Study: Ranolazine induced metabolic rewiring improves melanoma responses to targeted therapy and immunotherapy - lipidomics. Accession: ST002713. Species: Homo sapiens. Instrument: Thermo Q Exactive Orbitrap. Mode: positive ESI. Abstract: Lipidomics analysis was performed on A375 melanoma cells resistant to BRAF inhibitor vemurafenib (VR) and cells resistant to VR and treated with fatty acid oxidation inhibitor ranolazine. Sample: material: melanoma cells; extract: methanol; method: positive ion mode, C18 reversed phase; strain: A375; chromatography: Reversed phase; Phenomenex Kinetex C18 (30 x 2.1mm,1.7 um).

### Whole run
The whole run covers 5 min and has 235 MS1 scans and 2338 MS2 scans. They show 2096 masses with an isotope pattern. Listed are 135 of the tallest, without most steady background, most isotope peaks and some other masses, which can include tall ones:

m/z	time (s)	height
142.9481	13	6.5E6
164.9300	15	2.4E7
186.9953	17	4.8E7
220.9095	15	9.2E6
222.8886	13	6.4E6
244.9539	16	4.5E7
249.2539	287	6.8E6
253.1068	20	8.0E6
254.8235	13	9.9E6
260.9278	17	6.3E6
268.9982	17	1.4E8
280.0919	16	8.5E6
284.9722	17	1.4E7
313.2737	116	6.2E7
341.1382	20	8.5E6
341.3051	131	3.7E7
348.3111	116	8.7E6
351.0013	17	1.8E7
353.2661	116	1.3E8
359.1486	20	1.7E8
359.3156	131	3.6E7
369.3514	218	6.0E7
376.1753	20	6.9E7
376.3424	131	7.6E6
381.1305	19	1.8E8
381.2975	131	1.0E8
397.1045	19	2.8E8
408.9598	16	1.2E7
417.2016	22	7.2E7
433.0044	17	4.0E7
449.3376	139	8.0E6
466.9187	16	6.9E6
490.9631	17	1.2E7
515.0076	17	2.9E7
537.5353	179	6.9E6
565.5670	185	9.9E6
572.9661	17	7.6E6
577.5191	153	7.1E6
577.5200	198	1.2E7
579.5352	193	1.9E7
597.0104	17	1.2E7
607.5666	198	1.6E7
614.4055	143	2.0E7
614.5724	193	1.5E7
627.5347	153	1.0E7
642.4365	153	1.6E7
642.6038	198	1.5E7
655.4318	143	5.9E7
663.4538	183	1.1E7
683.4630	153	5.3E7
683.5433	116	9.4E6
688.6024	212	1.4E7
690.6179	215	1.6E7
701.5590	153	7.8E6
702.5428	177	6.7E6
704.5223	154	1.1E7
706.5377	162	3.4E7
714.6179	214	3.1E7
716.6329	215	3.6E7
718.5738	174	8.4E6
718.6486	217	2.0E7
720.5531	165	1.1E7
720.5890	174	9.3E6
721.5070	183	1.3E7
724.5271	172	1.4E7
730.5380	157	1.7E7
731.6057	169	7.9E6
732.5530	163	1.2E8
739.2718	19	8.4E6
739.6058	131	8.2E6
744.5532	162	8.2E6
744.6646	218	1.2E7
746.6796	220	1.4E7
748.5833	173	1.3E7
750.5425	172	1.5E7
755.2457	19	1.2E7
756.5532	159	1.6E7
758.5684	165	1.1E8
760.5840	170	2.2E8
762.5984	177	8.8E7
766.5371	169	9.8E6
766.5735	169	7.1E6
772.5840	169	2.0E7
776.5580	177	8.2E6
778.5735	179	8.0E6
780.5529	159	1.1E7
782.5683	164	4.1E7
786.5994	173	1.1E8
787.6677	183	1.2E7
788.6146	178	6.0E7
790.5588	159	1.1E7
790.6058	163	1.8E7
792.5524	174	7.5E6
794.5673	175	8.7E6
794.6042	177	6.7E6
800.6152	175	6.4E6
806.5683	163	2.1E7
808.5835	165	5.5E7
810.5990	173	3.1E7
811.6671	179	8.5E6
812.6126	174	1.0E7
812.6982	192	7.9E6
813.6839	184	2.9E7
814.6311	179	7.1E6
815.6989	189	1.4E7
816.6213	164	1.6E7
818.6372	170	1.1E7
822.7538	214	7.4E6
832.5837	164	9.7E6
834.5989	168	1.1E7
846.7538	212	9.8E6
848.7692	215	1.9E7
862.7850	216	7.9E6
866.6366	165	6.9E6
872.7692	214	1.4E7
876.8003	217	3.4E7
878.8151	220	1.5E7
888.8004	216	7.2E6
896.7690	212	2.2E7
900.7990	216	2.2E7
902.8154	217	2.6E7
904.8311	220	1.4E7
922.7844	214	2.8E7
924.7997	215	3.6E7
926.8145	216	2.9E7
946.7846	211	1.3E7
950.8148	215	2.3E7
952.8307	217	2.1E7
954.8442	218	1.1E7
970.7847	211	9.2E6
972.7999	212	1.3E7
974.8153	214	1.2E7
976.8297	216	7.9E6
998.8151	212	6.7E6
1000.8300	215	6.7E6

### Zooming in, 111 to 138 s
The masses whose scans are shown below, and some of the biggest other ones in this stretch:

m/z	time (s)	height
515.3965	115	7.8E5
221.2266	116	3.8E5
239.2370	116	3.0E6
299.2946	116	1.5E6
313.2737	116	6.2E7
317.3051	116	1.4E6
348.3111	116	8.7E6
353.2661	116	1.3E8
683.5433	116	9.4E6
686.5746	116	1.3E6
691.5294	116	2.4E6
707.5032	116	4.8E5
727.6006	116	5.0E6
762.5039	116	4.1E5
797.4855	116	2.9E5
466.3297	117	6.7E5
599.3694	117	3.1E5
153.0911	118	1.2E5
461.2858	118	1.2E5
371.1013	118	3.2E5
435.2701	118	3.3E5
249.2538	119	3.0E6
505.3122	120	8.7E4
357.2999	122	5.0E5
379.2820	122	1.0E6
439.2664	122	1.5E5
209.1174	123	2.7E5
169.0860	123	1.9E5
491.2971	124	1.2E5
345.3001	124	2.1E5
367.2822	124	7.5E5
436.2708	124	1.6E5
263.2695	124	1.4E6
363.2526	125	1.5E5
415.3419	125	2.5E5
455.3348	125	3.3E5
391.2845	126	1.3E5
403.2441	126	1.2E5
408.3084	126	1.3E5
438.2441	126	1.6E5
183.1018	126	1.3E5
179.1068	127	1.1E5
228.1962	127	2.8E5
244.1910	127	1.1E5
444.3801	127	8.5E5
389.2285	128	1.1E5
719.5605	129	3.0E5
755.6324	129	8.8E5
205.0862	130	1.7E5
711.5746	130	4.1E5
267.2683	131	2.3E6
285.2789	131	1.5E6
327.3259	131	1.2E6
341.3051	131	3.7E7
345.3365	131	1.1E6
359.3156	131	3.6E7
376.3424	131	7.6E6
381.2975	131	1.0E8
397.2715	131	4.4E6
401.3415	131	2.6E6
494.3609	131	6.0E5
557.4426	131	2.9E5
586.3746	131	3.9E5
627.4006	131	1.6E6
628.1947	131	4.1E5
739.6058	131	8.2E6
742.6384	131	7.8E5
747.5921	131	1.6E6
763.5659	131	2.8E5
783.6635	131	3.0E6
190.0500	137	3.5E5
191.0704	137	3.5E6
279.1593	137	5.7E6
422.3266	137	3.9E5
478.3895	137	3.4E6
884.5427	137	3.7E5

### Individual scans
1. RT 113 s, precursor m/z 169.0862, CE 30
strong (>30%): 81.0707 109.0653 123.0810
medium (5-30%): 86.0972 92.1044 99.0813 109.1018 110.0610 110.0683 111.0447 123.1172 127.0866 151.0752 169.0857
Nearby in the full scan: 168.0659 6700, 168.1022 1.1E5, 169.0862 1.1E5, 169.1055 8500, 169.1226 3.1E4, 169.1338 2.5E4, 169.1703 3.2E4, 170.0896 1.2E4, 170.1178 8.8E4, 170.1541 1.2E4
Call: Likely formula C9H12O3 ([M+H]+, ion C9H13O3+).
Ranked candidates for C9H12O3 [M+H]+:
3-methyl-2-(3-oxobutyl)-2H-furan-5-one, CC(=O)CCC1OC(=O)C=C1C, p=0.40
3,5-dimethyl-5-(2-oxopropyl)furan-2-one, CC(=O)CC1(C)C=C(C)C(=O)O1, p=0.10
CC(=O)CCC1=C(C)COC1=O (in silico), p=0.05
something else, p=0.45
Annotated peaks:
169.0857 C9H13O3+ (precursor)
123.0810 C8H11O+
111.0447 C6H7O2+
109.0653 C7H9O+
99.0813 C6H11O+
81.0707 C6H9+

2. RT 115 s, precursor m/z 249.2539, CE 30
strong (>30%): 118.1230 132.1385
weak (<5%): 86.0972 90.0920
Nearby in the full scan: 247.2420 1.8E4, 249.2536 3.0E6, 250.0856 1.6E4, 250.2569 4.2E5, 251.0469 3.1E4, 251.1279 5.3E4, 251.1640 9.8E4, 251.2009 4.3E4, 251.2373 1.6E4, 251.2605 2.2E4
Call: Fragments with one fitting formula: 132.1385 C7H18NO+, 118.1230 C6H16NO+. Formula: undetermined. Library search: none.

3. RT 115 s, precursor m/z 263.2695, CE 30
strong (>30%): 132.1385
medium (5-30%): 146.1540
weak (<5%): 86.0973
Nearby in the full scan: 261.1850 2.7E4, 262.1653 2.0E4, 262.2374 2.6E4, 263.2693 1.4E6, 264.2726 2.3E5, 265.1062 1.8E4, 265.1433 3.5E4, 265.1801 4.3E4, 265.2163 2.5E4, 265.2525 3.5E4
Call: Tentative composition C14H35N2O2+. A better scan would help confirm this.
Annotated peaks:
146.1540 C8H20NO+
132.1385 C7H18NO+

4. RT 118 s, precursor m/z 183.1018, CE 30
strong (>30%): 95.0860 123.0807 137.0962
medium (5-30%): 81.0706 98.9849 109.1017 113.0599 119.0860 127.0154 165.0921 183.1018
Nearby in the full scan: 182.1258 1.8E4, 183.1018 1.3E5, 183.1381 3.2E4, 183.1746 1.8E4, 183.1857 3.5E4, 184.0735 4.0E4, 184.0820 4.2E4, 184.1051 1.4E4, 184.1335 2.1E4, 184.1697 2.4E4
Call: Likely formula C10H14O3 ([M+H]+, ion C10H15O3+).
Ranked candidates for C10H14O3 [M+H]+:
3-oxaspiro[5.5]undecane-2,4-dione, O=C1CC2(CCCCC2)CC(=O)O1, p=0.24
something else, p=0.76
Annotated peaks:
183.1018 C10H15O3+ (precursor)
165.0921 C10H13O2+
137.0962 C9H13O+
123.0807 C8H11O+
119.0860 C9H11+
113.0599 C6H9O2+
109.1017 C8H13+
95.0860 C7H11+
81.0706 C6H9+

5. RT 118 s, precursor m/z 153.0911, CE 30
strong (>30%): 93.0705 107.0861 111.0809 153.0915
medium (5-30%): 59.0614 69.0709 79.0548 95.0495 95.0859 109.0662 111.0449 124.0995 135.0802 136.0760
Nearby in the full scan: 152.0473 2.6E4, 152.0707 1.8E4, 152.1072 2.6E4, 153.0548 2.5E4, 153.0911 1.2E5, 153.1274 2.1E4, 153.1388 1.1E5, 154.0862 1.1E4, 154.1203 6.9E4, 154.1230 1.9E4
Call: Composition C9H13O2+; not identified further.
Annotated peaks:
153.0915 C9H13O2+ (precursor)
111.0809 C7H11O+
111.0449 C6H7O2+
109.0662 C7H9O+
107.0861 C8H11+
95.0859 C7H11+
95.0495 C6H7O+
93.0705 C7H9+
79.0548 C6H7+
69.0709 C5H9+

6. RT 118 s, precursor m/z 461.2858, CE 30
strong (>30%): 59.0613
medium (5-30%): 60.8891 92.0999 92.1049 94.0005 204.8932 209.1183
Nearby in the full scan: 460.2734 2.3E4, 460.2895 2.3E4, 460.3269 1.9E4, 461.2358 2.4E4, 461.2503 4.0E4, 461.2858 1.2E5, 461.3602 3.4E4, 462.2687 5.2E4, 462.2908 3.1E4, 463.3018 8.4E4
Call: Fragments with one fitting formula: 59.0613 C2H7N2+. Ranked ion formulas (unconfirmed): C22H41N2O8+ 0.19. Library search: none.

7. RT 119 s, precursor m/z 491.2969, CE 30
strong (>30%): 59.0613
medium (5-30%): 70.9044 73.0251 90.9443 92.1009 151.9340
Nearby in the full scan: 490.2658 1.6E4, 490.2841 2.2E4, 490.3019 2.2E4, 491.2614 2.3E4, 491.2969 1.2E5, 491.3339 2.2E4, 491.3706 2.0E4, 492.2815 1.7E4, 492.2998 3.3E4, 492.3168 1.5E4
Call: Fragments with one fitting formula: 59.0613 C2H7N2+. Ranked ion formulas (unconfirmed): C23H43N2O9+ 0.13. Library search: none.

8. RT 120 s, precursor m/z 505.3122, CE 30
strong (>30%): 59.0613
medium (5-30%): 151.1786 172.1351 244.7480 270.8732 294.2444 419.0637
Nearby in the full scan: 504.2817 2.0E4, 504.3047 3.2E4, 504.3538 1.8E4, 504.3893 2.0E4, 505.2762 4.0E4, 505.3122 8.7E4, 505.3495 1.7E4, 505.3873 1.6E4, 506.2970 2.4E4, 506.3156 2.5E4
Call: Fragments with one fitting formula: 59.0613 C2H7N2+. Formula: undetermined. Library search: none.

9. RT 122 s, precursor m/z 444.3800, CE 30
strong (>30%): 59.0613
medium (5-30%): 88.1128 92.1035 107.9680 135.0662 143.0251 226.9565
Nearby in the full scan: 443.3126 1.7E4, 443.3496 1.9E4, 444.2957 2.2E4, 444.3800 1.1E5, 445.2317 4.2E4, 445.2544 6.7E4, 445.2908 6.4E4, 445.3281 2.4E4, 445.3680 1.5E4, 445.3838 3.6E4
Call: Ranked ion formulas (unconfirmed): C24H50N3O4+ 0.50. The first would be C24H49N3O4 as [M+H]+. If C24H50N3O4+: fragment formulas: 135.0662 C5H11O4+, 88.1128 C5H14N+, 59.0613 C2H7N2+. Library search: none.

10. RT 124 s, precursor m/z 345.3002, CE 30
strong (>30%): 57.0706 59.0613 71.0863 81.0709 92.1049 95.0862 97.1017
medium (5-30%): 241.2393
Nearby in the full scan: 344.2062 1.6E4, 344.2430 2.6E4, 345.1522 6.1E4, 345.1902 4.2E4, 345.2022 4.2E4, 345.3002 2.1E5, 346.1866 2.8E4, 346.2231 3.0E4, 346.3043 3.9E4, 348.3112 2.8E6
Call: Likely formula C20H40O4 ([M+H]+, ion C20H41O4+).
Annotated peaks:
97.1017 C7H13+
95.0862 C7H11+
81.0709 C6H9+
71.0863 C5H11+
57.0706 C4H9+

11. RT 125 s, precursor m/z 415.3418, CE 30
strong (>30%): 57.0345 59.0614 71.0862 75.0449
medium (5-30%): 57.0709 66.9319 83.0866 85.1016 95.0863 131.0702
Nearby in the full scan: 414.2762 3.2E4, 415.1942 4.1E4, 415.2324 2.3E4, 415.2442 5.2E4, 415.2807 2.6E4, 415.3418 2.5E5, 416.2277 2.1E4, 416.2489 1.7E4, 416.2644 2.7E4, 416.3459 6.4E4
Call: Likely formula C24H46O5 ([M+H]+, ion C24H47O5+). Likely class: Glycerolipids.
Annotated peaks:
131.0702 C6H11O3+
95.0863 C7H11+
85.1016 C6H13+
83.0866 C6H11+
75.0449 C3H7O2+
71.0862 C5H11+
57.0709 C4H9+
57.0345 C3H5O+

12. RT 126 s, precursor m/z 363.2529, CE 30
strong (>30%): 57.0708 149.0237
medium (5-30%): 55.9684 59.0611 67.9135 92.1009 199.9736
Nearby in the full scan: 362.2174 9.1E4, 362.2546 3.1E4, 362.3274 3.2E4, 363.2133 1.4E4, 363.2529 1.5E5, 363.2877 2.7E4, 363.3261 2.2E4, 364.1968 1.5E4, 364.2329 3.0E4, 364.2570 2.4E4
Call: Tentative composition C22H35O4+. A better scan would help confirm this.
Ranked candidates for C22H34O4 [M+H]+:
Diisoheptyl phthalate, CC(C)CCCCOC(=O)c1ccccc1C(=O)OCCCCC(C)C, p=0.14
Diheptyl phthalate, CCCCCCCOC(=O)c1ccccc1C(=O)OCCCCCCC, p=0.07
something else, p=0.79
Annotated peaks:
149.0237 C8H5O3+
57.0708 C4H9+

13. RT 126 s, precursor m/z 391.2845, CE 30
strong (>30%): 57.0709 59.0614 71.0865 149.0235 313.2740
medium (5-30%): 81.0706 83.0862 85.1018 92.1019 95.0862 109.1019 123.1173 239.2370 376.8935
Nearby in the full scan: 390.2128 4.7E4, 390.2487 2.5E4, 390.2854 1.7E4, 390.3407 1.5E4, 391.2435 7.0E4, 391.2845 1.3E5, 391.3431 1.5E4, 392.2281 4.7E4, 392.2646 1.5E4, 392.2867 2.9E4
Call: Composition C24H39O4+; not identified further. Likely class: Benzene and substituted derivatives.
Ranked candidates for C24H38O4 [M+H]+:
Dioctyl Phthalate, CCCCCCCCOC(=O)c1ccccc1C(=O)OCCCCCCCC, p=0.31
Diisooctyl phthalate, CC(C)CCCCCOC(=O)c1ccccc1C(=O)OCCCCCC(C)C, p=0.06
methyl 2-hexadecanoyloxybenzoate, CCCCCCCCCCCCCCCC(=O)Oc1ccccc1C(=O)OC, p=0.05
something else, p=0.58
Annotated peaks:
149.0235 C8H5O3+
123.1173 C9H15+
109.1019 C8H13+
95.0862 C7H11+
85.1018 C6H13+
83.0862 C6H11+
81.0706 C6H9+
71.0865 C5H11+
57.0709 C4H9+

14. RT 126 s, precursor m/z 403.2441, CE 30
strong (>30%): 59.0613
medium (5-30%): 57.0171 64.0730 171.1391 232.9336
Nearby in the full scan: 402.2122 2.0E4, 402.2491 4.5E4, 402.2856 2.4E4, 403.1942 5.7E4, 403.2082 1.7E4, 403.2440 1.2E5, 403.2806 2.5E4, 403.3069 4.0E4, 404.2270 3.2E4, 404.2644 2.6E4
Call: Fragments with one fitting formula: 171.1391 C10H19O2+, 59.0613 C2H7N2+. Ranked ion formulas (unconfirmed): C19H35N2O7+ 0.43. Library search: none. The spectrum may be mixed.

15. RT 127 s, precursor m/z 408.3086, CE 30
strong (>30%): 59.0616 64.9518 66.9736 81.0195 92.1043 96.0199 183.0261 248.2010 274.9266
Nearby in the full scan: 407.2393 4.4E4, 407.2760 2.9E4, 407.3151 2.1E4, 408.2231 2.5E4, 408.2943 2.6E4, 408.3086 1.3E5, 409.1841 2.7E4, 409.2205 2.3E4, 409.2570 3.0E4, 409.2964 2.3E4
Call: Tentative composition C24H42NO4+. Another ion of the same compound would help confirm this. Some main peaks are unassigned, so the spectrum may be mixed.

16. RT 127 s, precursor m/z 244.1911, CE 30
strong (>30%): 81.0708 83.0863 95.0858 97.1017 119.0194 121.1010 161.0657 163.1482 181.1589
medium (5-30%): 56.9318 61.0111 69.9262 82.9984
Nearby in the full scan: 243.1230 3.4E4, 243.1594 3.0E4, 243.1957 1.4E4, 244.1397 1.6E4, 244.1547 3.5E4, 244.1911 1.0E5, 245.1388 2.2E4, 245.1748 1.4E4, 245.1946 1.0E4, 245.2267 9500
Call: Tentative composition C13H26NO3+.
Annotated peaks:
181.1589 C12H21O+
163.1482 C12H19+
121.1010 C9H13+
97.1017 C7H13+
95.0858 C7H11+
83.0863 C6H11+
81.0708 C6H9+

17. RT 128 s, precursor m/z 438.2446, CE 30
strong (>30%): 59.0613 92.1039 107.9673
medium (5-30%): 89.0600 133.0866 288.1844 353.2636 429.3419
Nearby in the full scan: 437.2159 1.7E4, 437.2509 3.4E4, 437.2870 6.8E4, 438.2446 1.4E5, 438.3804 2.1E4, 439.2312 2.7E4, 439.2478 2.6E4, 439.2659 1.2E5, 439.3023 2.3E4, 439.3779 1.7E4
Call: Fragments with one fitting formula: 133.0866 C6H13O3+, 89.0600 C4H9O2+, 59.0613 C2H7N2+. Possible markers: 133.0866 (polyethylene glycol unit), 89.0600 (polyethylene glycol unit). Formula: undetermined. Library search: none.

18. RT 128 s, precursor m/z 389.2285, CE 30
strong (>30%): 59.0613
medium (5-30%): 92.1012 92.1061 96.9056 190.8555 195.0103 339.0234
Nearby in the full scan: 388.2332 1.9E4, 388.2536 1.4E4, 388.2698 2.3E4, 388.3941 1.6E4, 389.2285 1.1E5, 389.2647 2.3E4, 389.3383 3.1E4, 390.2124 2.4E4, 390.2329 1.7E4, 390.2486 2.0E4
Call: Fragments with one fitting formula: 59.0613 C2H7N2+. Ranked ion formulas (unconfirmed): C18H33N2O7+ 0.10. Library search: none.

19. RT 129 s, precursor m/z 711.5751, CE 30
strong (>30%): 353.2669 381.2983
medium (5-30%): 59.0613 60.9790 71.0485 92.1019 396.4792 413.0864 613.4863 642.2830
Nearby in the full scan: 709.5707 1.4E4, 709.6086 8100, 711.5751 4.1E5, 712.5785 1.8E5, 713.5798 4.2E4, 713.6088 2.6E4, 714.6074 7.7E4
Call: Tentative composition C40H80NaO8+. Another ion of the same compound would help confirm this.
Annotated peaks:
381.2983 C21H42NaO4+
353.2669 C19H38NaO4+

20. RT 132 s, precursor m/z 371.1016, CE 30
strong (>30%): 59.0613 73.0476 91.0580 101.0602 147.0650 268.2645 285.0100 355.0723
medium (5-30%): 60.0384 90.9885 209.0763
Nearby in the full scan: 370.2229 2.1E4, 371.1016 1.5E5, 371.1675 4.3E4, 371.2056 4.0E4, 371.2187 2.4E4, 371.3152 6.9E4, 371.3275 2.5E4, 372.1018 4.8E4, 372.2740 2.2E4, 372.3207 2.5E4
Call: Fragments with one fitting formula: 101.0602 C5H9O2+, 59.0613 C2H7N2+. Formula: undetermined. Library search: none. The spectrum may be mixed.

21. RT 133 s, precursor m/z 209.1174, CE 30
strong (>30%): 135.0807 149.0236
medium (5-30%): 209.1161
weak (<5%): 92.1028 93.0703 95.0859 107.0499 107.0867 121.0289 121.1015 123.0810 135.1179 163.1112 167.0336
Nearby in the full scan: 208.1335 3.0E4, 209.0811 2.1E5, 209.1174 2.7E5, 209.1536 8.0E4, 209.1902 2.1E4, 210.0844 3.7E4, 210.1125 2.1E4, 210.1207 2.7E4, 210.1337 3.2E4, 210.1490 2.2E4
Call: Composition C12H17O3+; not identified further. Some main peaks are unassigned, so the spectrum may be mixed. The spectrum may be mixed.

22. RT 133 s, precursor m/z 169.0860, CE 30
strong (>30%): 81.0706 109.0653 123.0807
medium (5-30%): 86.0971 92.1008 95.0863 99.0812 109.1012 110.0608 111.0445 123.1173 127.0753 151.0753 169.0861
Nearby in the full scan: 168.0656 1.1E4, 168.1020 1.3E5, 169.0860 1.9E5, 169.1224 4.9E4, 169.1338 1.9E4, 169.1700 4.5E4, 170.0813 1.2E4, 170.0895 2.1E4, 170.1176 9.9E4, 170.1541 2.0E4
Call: Level 4: C9H13O3+.
Annotated peaks:
169.0861 C9H13O3+ (precursor)
151.0753 C9H11O2+
127.0753 C7H11O2+
123.0807 C8H11O+
111.0445 C6H7O2+
109.0653 C7H9O+
99.0812 C6H11O+
95.0863 C7H11+
81.0706 C6H9+

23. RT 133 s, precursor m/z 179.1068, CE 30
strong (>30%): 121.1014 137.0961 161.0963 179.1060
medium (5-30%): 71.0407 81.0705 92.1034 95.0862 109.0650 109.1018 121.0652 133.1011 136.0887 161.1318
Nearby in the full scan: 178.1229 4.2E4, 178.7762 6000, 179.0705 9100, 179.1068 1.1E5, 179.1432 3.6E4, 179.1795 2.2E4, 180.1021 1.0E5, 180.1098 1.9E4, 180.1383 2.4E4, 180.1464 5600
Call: Losses from the precursor: H2O to 161.0963, C2H2O to 137.0961, CH2O2 to 133.1011. Fragments with one fitting formula: 121.1014 C9H13+, 109.1018 C8H13+, 95.0862 C7H11+, 81.0705 C6H9+. Formula: undetermined. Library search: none.

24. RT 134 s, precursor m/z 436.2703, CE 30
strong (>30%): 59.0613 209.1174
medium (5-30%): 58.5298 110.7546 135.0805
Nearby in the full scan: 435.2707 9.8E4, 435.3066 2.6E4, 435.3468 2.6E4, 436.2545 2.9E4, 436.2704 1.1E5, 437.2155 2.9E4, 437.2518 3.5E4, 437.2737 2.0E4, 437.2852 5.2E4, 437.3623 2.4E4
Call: Likely formula C24H34O6 ([M+NH4]+, ion C24H38NO6+).

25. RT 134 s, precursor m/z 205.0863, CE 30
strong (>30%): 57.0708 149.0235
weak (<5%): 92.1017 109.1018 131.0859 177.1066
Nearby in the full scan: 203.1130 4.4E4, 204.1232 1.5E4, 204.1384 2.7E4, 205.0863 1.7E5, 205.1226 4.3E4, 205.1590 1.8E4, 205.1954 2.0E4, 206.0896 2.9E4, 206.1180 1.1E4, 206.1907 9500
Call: Composition C12H13O3+; not identified further.
Annotated peaks:
149.0235 C8H5O3+
57.0708 C4H9+

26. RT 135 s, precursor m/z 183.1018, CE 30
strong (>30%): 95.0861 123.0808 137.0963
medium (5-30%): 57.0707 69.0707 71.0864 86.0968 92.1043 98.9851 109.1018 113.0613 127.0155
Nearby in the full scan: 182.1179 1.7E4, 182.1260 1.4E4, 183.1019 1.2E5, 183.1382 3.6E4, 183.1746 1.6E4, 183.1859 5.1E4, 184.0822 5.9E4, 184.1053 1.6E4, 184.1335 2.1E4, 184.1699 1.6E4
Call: Losses from the precursor: CH2O2 to 137.0963, C2H4O2 to 123.0808. Fragments with one fitting formula: 109.1018 C8H13+, 95.0861 C7H11+, 71.0864 C5H11+, 69.0707 C5H9+, 57.0707 C4H9+. Formula: undetermined. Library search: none. The spectrum may be mixed.

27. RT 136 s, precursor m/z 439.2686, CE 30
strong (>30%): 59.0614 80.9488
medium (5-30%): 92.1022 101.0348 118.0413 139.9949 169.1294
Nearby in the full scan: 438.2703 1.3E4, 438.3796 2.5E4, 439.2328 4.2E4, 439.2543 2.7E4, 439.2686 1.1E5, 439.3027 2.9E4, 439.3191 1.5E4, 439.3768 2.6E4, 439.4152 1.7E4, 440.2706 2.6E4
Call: Fragments with one fitting formula: 101.0348 C3H5N2O2+, 59.0614 C2H7N2+. Formula: undetermined. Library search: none. The spectrum may be mixed.

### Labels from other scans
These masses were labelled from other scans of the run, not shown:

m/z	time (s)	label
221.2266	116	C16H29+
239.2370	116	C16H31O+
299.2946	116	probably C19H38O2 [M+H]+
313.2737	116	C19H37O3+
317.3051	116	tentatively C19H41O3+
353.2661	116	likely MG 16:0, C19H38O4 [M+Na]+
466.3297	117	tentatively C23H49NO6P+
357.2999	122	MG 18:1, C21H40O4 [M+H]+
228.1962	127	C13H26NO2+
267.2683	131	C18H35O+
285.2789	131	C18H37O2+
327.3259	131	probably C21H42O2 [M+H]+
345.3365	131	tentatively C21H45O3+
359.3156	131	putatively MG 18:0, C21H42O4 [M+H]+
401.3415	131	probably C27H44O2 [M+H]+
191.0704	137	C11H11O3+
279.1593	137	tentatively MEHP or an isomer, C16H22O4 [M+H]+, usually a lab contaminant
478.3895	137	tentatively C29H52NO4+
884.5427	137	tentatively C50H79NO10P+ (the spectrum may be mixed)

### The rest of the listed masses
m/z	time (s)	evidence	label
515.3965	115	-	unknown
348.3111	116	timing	probably [M+NH4]+ of the molecule that gives 353.2661 (likely MG 16:0)
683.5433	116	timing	probably [2M+Na]+ of the molecule that gives 353.2661 (likely MG 16:0)
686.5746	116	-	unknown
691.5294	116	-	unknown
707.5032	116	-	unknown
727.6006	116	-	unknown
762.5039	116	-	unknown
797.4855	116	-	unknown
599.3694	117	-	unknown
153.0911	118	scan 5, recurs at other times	C9H13O2+ (perhaps background, or a peak's tail)
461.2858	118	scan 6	unknown
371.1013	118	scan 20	unknown
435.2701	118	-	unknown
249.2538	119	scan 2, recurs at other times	unknown (perhaps background, or a peak's tail)
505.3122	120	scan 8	unknown
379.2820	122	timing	probably [M+Na]+ of the molecule that gives 357.2999 (MG 18:1)
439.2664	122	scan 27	unknown
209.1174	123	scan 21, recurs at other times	probably C12H17O3+ (the spectrum may be mixed) (perhaps background, or a peak's tail)
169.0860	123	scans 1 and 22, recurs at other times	probably C9H12O3 [M+H]+ (perhaps background, or a peak's tail)
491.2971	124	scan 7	unknown
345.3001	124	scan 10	probably C20H40O4 [M+H]+
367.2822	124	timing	probably [M+Na]+ of the molecule that gives 345.3001 (C20H40O4)
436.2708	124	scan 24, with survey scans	probably an isotope peak of 435.2701, and not the ion that its scan alone suggests
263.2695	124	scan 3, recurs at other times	tentatively C14H35N2O2+ (perhaps background, or a peak's tail)
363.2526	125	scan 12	tentatively C22H35O4+
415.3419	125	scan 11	probably C24H46O5 [M+H]+
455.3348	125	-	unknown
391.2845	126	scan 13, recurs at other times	C24H39O4+ (perhaps background, or a peak's tail)
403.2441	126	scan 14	unknown
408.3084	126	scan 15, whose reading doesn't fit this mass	unknown
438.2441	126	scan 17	unknown
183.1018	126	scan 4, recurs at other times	probably C10H14O3 [M+H]+ (perhaps background, or a peak's tail)
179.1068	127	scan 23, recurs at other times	unknown (perhaps background, or a peak's tail)
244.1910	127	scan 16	tentatively C13H26NO3+
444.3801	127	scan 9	unknown
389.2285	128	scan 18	unknown
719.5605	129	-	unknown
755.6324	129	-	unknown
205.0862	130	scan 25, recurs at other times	C12H13O3+ (perhaps background, or a peak's tail)
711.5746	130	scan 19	tentatively C40H80NaO8+
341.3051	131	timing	probably [M+H-H2O]+ of the molecule that gives 359.3156 (putatively MG 18:0)
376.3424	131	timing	probably [M+NH4]+ of the molecule that gives 359.3156 (putatively MG 18:0)
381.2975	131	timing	probably [M+Na]+ of the molecule that gives 359.3156 (putatively MG 18:0)
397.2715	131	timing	probably [M+K]+ of the molecule that gives 359.3156 (putatively MG 18:0)
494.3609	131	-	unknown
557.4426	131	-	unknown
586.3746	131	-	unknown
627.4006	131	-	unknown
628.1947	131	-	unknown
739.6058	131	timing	probably [2M+Na]+ of the molecule that gives 359.3156 (putatively MG 18:0)
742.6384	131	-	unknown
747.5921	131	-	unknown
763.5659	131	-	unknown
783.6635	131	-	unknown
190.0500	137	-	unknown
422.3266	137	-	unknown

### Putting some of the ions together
- At 116 s, 3 masses probably come from one molecule, likely MG 16:0 (C19H38O4): 353.2661 [M+Na]+, 348.3111 [M+NH4]+ and 683.5433 [2M+Na]+.
- At 122 s, 2 masses probably come from one molecule, MG 18:1 (C21H40O4): 357.2999 [M+H]+ and 379.2820 [M+Na]+.
- At 124 s, 2 masses probably come from one molecule, C20H40O4: 345.3001 [M+H]+ and 367.2822 [M+Na]+.
- At 131 s, 6 masses probably come from one molecule, putatively MG 18:0 (C21H42O4): 359.3156 [M+H]+, 381.2975 [M+Na]+, 376.3424 [M+NH4]+, 397.2715 [M+K]+, 341.3051 [M+H-H2O]+ and 739.6058 [2M+Na]+.